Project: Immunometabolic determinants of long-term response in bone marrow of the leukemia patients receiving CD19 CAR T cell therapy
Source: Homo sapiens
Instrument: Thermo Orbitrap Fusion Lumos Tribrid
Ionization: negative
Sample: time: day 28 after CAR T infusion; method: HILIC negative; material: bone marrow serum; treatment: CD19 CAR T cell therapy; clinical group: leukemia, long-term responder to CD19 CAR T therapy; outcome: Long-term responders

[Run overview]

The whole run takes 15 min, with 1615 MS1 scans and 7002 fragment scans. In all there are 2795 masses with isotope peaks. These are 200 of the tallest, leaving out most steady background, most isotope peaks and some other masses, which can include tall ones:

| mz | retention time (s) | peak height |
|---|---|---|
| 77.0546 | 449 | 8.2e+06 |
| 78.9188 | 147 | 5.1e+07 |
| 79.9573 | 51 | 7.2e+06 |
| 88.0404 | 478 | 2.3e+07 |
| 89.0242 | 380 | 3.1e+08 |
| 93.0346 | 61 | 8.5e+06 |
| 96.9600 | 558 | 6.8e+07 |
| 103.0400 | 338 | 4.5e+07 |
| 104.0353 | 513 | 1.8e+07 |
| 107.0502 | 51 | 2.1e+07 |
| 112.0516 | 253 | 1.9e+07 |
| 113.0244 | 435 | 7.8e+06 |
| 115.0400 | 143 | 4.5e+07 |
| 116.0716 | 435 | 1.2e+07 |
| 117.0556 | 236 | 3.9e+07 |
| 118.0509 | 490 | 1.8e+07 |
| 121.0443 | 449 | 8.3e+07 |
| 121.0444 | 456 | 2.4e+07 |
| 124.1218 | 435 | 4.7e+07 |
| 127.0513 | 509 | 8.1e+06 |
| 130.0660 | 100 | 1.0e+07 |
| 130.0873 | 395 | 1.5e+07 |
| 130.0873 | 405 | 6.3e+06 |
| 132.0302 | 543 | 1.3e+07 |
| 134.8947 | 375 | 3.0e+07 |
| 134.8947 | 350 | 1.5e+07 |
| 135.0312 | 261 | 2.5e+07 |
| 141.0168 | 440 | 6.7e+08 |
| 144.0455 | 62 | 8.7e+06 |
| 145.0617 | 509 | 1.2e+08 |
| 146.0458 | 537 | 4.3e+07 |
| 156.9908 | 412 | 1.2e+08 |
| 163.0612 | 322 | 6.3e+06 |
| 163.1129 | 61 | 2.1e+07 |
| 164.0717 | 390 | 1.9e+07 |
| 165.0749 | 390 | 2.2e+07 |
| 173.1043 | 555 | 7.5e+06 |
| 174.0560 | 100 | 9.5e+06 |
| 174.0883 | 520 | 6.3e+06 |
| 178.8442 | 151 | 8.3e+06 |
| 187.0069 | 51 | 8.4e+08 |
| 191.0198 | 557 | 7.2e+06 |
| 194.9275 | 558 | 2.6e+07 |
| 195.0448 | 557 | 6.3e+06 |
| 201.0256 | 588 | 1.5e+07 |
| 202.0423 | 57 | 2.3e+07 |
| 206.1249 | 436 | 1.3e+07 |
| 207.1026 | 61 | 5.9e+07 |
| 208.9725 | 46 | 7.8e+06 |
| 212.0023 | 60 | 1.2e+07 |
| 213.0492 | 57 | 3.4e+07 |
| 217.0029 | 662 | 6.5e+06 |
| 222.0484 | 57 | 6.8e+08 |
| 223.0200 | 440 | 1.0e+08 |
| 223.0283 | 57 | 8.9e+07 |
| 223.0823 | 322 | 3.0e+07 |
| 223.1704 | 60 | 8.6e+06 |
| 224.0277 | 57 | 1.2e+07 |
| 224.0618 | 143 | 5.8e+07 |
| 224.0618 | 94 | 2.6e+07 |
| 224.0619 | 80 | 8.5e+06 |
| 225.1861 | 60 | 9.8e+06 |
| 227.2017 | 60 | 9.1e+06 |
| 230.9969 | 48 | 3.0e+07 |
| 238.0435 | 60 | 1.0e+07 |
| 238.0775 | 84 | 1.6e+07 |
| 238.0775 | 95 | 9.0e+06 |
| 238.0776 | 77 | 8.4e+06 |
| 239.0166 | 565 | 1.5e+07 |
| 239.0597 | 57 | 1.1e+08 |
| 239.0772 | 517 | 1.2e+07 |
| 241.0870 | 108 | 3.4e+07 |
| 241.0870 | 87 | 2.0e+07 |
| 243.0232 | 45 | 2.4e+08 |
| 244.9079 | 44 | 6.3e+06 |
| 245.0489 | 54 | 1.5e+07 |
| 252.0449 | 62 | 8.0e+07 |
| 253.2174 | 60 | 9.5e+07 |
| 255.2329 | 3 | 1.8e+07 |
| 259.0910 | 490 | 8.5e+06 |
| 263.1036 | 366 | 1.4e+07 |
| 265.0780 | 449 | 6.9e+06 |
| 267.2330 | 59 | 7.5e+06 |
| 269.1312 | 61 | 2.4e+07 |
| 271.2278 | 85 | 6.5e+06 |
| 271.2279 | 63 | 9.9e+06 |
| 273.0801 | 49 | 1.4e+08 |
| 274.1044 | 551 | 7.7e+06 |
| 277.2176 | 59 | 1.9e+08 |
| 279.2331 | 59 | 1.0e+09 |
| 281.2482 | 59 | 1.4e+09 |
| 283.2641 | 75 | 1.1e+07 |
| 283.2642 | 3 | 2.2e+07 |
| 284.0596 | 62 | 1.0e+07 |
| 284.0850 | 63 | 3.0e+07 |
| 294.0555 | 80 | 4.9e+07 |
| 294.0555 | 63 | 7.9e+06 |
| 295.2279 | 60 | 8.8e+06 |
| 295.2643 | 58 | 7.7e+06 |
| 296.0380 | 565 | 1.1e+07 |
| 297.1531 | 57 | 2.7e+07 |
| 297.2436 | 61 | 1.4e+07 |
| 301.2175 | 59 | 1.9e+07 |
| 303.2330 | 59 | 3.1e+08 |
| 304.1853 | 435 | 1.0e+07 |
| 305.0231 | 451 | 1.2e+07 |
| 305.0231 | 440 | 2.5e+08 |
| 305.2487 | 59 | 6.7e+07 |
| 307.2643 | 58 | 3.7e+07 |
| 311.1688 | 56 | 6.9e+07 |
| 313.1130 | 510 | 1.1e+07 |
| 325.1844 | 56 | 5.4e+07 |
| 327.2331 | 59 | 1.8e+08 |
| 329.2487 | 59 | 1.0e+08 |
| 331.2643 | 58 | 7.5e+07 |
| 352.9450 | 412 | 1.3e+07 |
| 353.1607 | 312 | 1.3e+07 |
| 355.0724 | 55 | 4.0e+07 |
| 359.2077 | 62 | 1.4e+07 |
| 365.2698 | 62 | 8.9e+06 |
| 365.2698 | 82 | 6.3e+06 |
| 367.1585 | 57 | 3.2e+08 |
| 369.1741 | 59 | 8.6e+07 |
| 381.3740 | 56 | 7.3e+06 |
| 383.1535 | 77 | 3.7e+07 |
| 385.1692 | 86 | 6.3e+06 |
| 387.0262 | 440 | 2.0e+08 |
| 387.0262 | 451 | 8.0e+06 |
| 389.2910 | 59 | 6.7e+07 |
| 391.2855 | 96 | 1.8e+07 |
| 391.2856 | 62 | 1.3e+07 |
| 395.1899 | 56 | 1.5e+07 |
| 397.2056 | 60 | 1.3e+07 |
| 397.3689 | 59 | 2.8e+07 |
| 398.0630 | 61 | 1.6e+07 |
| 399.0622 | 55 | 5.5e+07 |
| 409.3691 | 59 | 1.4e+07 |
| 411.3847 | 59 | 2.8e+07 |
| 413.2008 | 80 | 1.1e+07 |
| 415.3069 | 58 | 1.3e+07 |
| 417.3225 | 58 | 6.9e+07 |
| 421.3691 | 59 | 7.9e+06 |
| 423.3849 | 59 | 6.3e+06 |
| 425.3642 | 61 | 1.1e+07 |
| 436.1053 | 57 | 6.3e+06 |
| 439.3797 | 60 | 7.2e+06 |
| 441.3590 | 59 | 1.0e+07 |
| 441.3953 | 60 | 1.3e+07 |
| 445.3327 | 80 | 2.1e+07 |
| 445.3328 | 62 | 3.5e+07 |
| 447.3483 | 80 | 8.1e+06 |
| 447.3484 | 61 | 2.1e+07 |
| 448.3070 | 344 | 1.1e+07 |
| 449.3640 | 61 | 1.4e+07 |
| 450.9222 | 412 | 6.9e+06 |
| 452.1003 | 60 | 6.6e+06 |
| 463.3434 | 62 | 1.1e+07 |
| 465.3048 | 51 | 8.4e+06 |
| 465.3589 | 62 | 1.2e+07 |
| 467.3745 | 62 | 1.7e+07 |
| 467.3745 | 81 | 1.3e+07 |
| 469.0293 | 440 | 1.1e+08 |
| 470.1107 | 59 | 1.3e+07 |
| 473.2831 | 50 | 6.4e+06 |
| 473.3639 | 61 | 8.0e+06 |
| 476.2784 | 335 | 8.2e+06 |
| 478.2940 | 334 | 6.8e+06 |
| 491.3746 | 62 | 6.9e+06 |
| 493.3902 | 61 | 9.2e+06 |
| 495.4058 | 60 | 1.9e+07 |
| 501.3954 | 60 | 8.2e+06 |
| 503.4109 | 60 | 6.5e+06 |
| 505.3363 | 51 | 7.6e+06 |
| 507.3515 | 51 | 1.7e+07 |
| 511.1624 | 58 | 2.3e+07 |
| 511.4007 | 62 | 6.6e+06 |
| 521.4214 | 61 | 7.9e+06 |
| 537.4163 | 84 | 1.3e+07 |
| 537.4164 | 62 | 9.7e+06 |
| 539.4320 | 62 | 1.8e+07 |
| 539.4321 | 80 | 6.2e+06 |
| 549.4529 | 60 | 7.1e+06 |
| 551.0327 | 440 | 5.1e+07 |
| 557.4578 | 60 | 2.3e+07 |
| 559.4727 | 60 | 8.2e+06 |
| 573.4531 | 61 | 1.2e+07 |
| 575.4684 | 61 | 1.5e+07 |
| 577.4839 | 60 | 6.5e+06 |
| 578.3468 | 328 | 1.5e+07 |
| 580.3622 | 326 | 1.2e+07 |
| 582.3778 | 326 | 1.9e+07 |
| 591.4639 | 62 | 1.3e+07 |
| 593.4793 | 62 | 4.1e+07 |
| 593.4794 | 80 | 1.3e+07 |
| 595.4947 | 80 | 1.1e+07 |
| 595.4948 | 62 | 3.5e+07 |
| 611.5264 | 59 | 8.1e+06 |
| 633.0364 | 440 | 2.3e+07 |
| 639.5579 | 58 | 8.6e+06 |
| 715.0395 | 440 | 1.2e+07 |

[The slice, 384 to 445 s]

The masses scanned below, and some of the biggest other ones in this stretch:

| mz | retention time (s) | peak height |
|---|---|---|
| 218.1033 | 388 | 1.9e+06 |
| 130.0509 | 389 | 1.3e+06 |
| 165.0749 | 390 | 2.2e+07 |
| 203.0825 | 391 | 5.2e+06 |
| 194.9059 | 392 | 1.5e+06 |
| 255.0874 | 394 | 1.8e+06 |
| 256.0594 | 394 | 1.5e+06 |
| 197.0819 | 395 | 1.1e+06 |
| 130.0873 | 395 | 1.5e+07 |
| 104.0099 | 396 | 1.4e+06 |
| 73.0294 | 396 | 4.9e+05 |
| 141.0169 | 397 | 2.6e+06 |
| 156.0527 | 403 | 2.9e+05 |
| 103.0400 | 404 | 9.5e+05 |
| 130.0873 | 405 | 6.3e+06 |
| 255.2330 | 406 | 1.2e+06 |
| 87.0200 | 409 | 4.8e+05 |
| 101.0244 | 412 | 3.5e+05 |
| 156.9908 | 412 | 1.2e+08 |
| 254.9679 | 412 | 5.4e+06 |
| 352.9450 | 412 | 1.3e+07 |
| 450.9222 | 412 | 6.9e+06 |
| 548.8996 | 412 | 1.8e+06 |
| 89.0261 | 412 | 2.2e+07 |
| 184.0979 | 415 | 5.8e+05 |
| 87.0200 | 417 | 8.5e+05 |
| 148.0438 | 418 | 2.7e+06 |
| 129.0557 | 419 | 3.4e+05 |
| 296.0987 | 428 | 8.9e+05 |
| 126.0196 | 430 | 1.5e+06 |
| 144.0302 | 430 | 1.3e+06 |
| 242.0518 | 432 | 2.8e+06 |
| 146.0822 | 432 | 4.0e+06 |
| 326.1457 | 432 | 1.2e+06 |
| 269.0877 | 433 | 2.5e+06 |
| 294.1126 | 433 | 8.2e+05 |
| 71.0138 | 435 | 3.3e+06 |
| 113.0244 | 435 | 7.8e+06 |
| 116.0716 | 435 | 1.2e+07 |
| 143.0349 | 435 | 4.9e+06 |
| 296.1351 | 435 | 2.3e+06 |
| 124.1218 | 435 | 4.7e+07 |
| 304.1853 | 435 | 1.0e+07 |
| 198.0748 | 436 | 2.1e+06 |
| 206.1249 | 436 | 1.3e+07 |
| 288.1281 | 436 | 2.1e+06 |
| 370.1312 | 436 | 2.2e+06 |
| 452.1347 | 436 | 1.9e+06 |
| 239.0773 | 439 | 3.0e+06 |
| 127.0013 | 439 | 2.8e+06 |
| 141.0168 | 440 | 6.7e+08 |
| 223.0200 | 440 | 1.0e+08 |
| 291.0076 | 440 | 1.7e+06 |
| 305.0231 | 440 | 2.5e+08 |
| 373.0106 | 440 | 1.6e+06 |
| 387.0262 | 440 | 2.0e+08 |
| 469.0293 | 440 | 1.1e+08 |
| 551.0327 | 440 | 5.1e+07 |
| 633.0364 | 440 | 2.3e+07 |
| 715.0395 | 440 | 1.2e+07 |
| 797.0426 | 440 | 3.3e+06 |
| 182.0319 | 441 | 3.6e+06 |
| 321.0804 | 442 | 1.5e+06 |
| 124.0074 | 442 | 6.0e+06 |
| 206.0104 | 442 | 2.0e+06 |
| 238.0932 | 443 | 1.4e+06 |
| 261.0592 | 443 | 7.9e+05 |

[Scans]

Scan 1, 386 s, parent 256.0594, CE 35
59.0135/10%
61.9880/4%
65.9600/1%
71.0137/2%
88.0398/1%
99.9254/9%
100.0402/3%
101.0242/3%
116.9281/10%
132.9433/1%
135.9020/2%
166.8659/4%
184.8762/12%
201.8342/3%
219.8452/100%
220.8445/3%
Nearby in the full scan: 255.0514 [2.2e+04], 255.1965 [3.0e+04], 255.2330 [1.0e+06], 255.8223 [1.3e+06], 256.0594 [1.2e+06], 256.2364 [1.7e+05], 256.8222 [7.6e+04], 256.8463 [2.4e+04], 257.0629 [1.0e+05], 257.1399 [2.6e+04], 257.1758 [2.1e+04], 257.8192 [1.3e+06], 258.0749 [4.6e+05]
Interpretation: Ion formula probably C8H15ClNO6-. Some main peaks are unassigned, so the spectrum may be mixed. The spectrum may be mixed.

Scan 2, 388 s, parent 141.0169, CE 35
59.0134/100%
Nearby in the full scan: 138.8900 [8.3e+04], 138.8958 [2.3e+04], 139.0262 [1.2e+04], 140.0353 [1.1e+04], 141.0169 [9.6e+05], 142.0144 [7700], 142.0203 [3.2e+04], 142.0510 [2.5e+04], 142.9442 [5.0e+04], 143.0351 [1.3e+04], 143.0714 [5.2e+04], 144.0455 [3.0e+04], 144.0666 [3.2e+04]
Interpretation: Ion formula C4H6NaO4-; adduct and structure open. This ion alone may not settle the call.
Peak assignments:
59.0134 C2H3O2- (loss of C2H3NaO2)

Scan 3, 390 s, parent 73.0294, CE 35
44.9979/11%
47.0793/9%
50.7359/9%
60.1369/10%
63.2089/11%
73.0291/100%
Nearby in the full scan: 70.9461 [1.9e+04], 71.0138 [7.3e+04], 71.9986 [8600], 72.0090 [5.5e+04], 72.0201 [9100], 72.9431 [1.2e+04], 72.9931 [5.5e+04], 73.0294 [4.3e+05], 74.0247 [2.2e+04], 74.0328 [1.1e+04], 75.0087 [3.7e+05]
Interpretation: Ion formula C3H5O2-; adduct and structure open. This scan alone may not settle the call.

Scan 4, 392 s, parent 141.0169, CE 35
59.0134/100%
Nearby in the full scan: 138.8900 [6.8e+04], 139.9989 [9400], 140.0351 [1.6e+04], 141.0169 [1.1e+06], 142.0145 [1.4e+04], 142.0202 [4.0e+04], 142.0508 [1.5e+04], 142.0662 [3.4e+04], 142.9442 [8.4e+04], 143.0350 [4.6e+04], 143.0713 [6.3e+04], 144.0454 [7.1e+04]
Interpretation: Ion formula probably C4H6NaO4-. This ion alone may not settle the call.
Peak assignments:
59.0134 C2H3O2- (loss of C2H3NaO2)

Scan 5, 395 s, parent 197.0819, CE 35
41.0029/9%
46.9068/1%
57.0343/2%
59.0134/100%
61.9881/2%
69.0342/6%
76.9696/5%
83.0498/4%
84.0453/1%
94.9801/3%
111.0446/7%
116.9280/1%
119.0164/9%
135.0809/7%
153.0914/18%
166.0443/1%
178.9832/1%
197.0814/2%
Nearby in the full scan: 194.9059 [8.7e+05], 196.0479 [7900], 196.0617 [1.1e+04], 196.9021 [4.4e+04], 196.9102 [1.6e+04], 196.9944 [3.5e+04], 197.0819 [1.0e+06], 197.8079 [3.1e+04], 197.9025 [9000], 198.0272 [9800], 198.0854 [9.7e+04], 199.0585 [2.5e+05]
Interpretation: Ion C10H13O4-, likely [M-H]- of C10H14O4; structure open.
Peak assignments:
41.0029 C2HO- (loss of C8H12O3)
59.0134 C2H3O2- (loss of C8H10O2)
69.0342 C4H5O- (loss of C6H8O3)
83.0498 C5H7O- (loss of C5H6O3)
111.0446 C6H7O2- (loss of C4H6O2)
135.0809 C9H11O- (loss of CH2O3)
153.0914 C9H13O2- (loss of CO2)
197.0814 C10H13O4- (precursor)

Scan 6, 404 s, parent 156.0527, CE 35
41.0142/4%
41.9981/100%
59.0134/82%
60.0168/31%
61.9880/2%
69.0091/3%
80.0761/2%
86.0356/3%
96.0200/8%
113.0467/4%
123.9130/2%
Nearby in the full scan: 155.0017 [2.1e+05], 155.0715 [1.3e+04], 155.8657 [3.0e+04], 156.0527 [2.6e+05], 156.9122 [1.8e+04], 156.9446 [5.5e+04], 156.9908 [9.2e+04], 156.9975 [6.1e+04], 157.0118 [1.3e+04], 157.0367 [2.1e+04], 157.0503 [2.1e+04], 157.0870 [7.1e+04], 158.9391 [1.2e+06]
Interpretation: Ion C4H6N5O2-, likely [M-H]- of C4H7N5O2; structure open.
Possible structures for C4H7N5O2 [M-H]- (probability):
5-guanidinohydantoin, N=C(N)NC1NC(=O)NC1=O, p=0.06
2,4-diamino-5-hydroxyimino-1,2-dihydropyrimidin-6-one, NC1=NC(N)NC(=O)C1=NO, p=0.05
none of these, p=0.89
Peak assignments:
41.9981 CNO- (loss of C3H6N4O)
96.0200 C3H2N3O- (loss of CH4N2O)

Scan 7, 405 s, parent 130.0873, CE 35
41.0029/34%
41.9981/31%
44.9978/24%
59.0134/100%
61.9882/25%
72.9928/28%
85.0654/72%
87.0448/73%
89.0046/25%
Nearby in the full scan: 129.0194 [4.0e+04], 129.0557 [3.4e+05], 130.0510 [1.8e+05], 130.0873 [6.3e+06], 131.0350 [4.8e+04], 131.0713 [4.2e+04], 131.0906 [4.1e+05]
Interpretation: Ion formula C6H12NO2-; adduct and structure open.
Peak assignments:
41.0029 C2HO- (loss of C4H11NO)
41.9981 CNO- (loss of C5H12O)
44.9978 CHO2- (loss of C5H11N)
59.0134 C2H3O2- (loss of C4H9N)
85.0654 C5H9O- (loss of CH3NO)
87.0448 C4H7O2- (loss of C2H5N)

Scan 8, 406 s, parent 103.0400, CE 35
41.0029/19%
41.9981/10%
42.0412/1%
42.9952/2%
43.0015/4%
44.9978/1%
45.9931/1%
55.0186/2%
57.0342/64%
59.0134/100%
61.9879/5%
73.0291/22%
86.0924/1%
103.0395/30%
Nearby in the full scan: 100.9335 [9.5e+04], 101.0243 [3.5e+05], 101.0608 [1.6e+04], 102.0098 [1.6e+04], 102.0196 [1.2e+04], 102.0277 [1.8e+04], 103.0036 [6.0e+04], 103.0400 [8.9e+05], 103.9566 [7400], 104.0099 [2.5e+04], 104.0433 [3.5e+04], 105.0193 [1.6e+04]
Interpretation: Ion formula C4H7O3-; adduct and structure open.
Peak assignments:
41.0029 C2HO- (loss of C2H6O2)
57.0342 C3H5O- (loss of CH2O2)
59.0134 C2H3O2- (loss of C2H4O)
73.0291 C3H5O2- (loss of CH2O)
103.0395 C4H7O3- (precursor)

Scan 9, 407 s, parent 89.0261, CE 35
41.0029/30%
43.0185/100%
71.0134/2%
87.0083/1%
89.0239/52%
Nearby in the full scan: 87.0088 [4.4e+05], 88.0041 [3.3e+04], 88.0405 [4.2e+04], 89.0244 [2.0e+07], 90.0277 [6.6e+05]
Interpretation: Ion formula C3H5O3-; adduct and structure open.
Peak assignments:
41.0029 C2HO- (loss of CH4O2)
43.0185 C2H3O- (loss of CH2O2)
89.0239 C3H5O3- (precursor)

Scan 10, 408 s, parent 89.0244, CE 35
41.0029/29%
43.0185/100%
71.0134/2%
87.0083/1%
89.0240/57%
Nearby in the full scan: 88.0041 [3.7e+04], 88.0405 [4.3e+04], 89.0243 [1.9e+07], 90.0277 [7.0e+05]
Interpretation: Ion formula C3H5O3-; adduct and structure open.
Peak assignments:
41.0029 C2HO- (loss of CH4O2)
43.0185 C2H3O- (loss of CH2O2)
89.0240 C3H5O3- (precursor)

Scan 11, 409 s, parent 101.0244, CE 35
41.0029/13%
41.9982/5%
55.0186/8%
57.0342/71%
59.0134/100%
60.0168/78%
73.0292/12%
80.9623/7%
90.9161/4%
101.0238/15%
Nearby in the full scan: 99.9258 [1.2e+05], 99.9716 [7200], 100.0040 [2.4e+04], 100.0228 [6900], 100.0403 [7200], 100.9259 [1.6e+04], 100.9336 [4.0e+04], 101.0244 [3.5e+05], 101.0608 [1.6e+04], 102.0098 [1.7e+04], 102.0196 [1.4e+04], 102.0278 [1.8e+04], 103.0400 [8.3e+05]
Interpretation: Ion formula C4H5O3-; adduct and structure open.
Peak assignments:
41.0029 C2HO- (loss of C2H4O2)
55.0186 C3H3O- (loss of CH2O2)
57.0342 C3H5O- (loss of CO2)
59.0134 C2H3O2- (loss of C2H2O)
73.0292 C3H5O2- (loss of CO)
101.0238 C4H5O3- (precursor)

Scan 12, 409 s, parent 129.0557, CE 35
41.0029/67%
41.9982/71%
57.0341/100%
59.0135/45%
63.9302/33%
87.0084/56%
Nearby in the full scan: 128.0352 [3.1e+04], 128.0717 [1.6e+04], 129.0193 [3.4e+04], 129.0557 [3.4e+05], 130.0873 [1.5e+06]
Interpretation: Ion formula C6H9O3-; adduct and structure open.
Peak assignments:
41.0029 C2HO- (loss of C4H8O2)
57.0341 C3H5O- (loss of C3H4O2)
59.0135 C2H3O2- (loss of C4H6O)
87.0084 C3H3O3- (loss of C3H6)

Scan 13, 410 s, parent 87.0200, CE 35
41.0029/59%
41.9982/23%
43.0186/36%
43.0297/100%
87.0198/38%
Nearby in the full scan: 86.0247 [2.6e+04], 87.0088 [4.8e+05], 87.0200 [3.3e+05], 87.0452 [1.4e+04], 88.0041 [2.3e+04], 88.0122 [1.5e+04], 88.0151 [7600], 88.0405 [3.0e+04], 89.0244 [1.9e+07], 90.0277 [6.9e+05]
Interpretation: Ion formula C2H3N2O2-; adduct and structure open.
Peak assignments:
41.9982 CNO- (loss of CH3NO)
87.0198 C2H3N2O2- (precursor)

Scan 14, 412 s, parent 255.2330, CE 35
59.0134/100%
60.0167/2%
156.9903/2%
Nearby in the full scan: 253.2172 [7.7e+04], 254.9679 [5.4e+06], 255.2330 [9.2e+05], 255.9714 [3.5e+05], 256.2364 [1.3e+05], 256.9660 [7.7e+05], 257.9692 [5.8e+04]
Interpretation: Ion C16H31O2-, likely [M-H]- of C16H32O2; structure open. Likely class: Fatty Acyls.
Peak assignments:
59.0134 C2H3O2- (loss of C14H28)

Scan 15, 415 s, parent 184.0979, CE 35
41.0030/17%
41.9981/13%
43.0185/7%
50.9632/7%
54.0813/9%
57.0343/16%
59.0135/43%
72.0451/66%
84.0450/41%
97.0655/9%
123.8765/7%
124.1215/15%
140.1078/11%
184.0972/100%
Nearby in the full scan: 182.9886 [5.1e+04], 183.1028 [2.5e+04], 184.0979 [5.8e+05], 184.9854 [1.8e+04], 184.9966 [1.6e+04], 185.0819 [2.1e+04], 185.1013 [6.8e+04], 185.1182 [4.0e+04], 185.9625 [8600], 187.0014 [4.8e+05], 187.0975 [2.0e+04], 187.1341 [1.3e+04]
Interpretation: Ion formula C9H14NO3-; adduct and structure open.
Peak assignments:
41.0030 C2HO- (loss of C7H13NO2)
41.9981 CNO- (loss of C8H14O2)
43.0185 C2H3O- (loss of C7H11NO2)
57.0343 C3H5O- (loss of C6H9NO2)
59.0135 C2H3O2- (loss of C7H11NO)
72.0451 C3H6NO- (loss of C6H8O2)
84.0450 C4H6NO- (loss of C5H8O2)
97.0655 C6H9O- (loss of C3H5NO2)
140.1078 C8H14NO- (loss of CO2)
184.0972 C9H14NO3- (precursor)

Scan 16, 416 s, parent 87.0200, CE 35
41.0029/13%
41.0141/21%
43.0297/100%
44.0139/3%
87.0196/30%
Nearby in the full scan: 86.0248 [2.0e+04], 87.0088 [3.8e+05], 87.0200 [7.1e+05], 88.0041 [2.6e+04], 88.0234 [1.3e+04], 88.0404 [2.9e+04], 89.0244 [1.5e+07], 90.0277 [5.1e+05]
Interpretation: Ion formula C2H3N2O2-; adduct and structure open. Likely class: Carboxylic acids and derivatives.

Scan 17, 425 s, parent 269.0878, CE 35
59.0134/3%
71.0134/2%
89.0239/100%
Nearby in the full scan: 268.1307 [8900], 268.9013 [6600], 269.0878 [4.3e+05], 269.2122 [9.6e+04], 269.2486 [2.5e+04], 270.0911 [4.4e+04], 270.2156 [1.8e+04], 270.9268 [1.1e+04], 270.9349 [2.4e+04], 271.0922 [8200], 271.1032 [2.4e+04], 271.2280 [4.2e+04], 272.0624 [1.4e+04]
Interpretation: Ion formula C9H17O9-; adduct and structure open.
Peak assignments:
89.0239 C3H5O3- (loss of C6H12O6)

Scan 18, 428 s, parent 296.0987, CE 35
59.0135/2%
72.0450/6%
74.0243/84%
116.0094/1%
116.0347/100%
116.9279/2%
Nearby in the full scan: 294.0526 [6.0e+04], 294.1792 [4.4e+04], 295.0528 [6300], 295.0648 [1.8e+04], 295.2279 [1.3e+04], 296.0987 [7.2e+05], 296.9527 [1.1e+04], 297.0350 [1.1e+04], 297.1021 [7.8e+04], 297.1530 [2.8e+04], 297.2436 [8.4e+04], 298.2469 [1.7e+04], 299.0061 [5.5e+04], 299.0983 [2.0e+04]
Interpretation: Ion formula probably C10H18NO9-.
Peak assignments:
72.0450 C3H6NO-
74.0243 C2H4NO2-
116.0347 C4H6NO3- (loss of C6H12O6)

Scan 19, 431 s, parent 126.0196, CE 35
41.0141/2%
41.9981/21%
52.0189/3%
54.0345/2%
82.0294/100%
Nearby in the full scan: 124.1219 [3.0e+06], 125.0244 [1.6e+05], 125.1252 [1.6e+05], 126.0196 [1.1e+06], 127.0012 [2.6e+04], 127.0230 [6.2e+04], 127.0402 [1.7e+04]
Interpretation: Ion formula C5H4NO3-; adduct and structure open.
Peak assignments:
41.9981 CNO- (loss of C4H4O2)
82.0294 C4H4NO- (loss of CO2)

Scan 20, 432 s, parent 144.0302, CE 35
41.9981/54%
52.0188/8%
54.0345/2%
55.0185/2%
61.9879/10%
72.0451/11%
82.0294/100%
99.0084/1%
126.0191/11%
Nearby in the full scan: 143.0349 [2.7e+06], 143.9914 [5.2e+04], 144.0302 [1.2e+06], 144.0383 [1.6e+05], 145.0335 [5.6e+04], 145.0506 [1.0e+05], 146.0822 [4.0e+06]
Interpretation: Ion C5H6NO4-, likely [M-H]- of C5H7NO4; structure open.
Possible structures for C5H7NO4 [M-H]- (probability):
4-hydroxy-5-oxopyrrolidine-2-carboxylic acid, O=C1NC(C(=O)O)CC1O, p=0.29
alpha-Ketoglutaramate, NC(=O)CCC(=O)C(=O)O, p=0.06
4-oxoglutaramic acid, NC(=O)C(=O)CCC(=O)O, p=0.03
none of these, p=0.62
Peak assignments:
41.9981 CNO- (loss of C4H6O3)
52.0188 C3H2N- (loss of C2H4O4)
72.0451 C3H6NO- (loss of C2O3)
82.0294 C4H4NO- (loss of CH2O3)
126.0191 C5H4NO3- (loss of H2O)

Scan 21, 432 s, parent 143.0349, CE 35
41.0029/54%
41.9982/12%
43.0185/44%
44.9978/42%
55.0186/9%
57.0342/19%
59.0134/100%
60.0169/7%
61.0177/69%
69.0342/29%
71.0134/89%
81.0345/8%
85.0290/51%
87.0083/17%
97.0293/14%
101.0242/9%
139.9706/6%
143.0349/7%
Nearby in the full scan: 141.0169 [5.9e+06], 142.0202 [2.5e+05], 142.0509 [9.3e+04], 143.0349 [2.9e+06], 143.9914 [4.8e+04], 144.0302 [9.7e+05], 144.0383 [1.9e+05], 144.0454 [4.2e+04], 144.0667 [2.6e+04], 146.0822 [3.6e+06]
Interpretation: Ion formula C6H7O4-; adduct and structure open.
Peak assignments:
41.0029 C2HO- (loss of C4H6O3)
43.0185 C2H3O- (loss of C4H4O3)
44.9978 CHO2- (loss of C5H6O2)
55.0186 C3H3O- (loss of C3H4O3)
57.0342 C3H5O- (loss of C3H2O3)
59.0134 C2H3O2- (loss of C4H4O2)
69.0342 C4H5O- (loss of C2H2O3)
71.0134 C3H3O2- (loss of C3H4O2)
81.0345 C5H5O- (loss of CH2O3)
85.0290 C4H5O2- (loss of C2H2O2)
87.0083 C3H3O3- (loss of C3H4O)
97.0293 C5H5O2- (loss of CH2O2)
101.0242 C4H5O3- (loss of C2H2O)
143.0349 C6H7O4- (precursor)

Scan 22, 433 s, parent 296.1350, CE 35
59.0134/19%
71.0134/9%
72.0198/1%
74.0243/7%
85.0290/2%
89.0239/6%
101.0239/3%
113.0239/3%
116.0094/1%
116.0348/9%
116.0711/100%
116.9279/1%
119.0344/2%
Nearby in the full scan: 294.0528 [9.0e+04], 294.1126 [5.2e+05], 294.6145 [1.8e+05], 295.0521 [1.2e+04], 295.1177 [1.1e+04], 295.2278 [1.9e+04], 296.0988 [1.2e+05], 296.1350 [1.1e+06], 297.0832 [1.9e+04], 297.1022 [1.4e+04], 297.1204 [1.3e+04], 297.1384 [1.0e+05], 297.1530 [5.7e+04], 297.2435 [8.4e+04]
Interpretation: Ion formula probably C11H22NO8-.
Peak assignments:
59.0134 C2H3O2-
71.0134 C3H3O2-
74.0243 C2H4NO2-
89.0239 C3H5O3-
116.0348 C4H6NO3- (loss of C7H16O5)
116.0711 C5H10NO2- (loss of C6H12O6)

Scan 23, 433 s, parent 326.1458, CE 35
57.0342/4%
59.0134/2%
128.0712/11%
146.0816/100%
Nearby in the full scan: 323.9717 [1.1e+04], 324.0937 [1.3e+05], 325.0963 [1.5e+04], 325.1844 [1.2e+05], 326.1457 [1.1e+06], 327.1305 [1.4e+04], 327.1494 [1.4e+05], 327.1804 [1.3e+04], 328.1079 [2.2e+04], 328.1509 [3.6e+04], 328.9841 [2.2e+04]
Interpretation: Ion formula C12H24NO9-; adduct and structure open.
Peak assignments:
57.0342 C3H5O-
128.0712 C6H10NO2- (loss of C6H14O7)
146.0816 C6H12NO3- (loss of C6H12O6)

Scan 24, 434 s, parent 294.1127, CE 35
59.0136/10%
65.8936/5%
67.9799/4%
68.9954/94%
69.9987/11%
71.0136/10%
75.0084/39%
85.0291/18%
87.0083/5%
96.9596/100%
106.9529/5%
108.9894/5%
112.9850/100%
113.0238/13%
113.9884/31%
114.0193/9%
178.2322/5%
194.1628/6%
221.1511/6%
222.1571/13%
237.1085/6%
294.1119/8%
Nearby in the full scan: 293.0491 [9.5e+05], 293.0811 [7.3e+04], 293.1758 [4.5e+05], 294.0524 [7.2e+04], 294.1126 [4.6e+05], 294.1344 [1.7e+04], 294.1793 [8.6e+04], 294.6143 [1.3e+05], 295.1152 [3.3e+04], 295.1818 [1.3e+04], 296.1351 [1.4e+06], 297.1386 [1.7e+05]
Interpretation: By mass alone: 114.0193 C4H4NO3-, 113.0238 C5H5O3-, 87.0083 C3H3O3-, 85.0291 C4H5O2-, 75.0084 C2H3O3-, 71.0136 C3H3O2-, 59.0136 C2H3O2-.

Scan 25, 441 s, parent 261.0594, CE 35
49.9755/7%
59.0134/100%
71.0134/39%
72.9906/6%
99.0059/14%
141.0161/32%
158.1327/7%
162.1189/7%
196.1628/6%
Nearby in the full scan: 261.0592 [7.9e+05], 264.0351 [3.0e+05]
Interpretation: Ion formula C8H14NaO8-; adduct and structure open. This ion alone may not settle the call.
Peak assignments:
59.0134 C2H3O2-
71.0134 C3H3O2- (loss of C5H11NaO6)
99.0059 C2H4NaO3- (loss of C6H10O5)
141.0161 C4H6NaO4- (loss of C4H8O4)

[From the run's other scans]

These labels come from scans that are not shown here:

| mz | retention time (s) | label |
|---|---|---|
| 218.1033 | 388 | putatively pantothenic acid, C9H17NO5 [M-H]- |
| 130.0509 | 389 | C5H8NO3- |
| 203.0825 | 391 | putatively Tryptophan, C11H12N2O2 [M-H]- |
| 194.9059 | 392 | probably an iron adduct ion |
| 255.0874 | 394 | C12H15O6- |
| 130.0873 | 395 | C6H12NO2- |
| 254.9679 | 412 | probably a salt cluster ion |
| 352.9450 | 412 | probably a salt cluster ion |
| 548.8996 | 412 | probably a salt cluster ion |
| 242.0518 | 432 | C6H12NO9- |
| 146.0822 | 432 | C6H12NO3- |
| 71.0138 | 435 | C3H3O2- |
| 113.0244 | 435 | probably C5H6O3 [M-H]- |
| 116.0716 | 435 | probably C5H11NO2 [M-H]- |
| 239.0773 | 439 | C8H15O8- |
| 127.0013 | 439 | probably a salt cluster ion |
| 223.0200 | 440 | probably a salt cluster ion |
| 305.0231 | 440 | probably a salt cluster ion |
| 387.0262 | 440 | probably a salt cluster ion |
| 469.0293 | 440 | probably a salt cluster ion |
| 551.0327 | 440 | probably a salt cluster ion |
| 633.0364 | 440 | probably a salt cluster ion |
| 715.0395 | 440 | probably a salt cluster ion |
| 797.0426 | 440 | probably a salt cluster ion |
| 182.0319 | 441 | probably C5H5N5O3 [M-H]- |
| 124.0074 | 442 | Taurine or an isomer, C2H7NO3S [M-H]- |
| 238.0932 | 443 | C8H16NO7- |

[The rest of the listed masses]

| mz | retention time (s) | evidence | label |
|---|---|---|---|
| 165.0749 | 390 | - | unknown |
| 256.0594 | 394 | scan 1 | tentatively C8H15ClNO6- (the spectrum may be mixed) |
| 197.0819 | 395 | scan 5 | probably C10H14O4 [M-H]- |
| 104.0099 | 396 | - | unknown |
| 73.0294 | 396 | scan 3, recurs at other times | probably C3H5O2- (perhaps background, or a peak's tail) |
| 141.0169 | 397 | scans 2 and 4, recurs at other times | probably C4H6NaO4- (perhaps background, or a peak's tail) |
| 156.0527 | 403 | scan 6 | probably C4H7N5O2 [M-H]- |
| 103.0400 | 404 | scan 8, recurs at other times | C4H7O3- (perhaps background, or a peak's tail) |
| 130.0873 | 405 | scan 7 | C6H12NO2- |
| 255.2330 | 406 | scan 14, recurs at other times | probably C16H32O2 [M-H]- (perhaps background, or a peak's tail) |
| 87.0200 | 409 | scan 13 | C2H3N2O2- |
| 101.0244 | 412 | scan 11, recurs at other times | C4H5O3- (perhaps background, or a peak's tail) |
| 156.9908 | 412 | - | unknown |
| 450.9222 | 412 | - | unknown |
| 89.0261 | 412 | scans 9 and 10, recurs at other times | C3H5O3- (perhaps background, or a peak's tail) |
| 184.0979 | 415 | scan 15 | C9H14NO3- |
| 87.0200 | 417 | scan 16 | C2H3N2O2- |
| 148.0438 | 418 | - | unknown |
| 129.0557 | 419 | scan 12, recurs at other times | C6H9O3- (perhaps background, or a peak's tail) |
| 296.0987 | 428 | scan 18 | tentatively C10H18NO9- |
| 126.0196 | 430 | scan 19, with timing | probably [M-H-H2O]- of the molecule that gives 144.0302 (C5H7NO4) |
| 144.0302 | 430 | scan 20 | probably C5H7NO4 [M-H]- |
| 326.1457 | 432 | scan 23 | C12H24NO9- |
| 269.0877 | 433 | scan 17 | C9H17O9- |
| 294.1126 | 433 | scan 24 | unknown |
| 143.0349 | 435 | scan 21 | C6H7O4- |
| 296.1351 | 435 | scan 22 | tentatively C11H22NO8- |
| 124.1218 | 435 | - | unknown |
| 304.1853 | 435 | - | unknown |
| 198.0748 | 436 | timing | probably [M-H+CH3COONa]- of the molecule that gives 116.0716 (C5H11NO2) |
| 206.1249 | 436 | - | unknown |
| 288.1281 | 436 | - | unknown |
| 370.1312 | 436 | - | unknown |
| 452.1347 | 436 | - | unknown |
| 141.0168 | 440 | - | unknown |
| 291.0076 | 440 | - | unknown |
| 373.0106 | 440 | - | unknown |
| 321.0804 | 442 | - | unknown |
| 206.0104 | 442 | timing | probably [M-H+CH3COONa]- of the molecule that gives 124.0074 (Taurine or an isomer) |
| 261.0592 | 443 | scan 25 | probably C8H14NaO8- |

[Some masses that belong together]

- At 430 s, 2 masses probably come from one molecule, C5H7NO4: 144.0302 [M-H]- and 126.0196 [M-H-H2O]-.
- At 435 s, 2 masses probably come from one molecule, C5H11NO2: 116.0716 [M-H]- and 198.0748 [M-H+CH3COONa]-.
- At 442 s, 2 masses probably come from one molecule, Taurine or an isomer (C2H7NO3S): 124.0074 [M-H]- and 206.0104 [M-H+CH3COONa]-.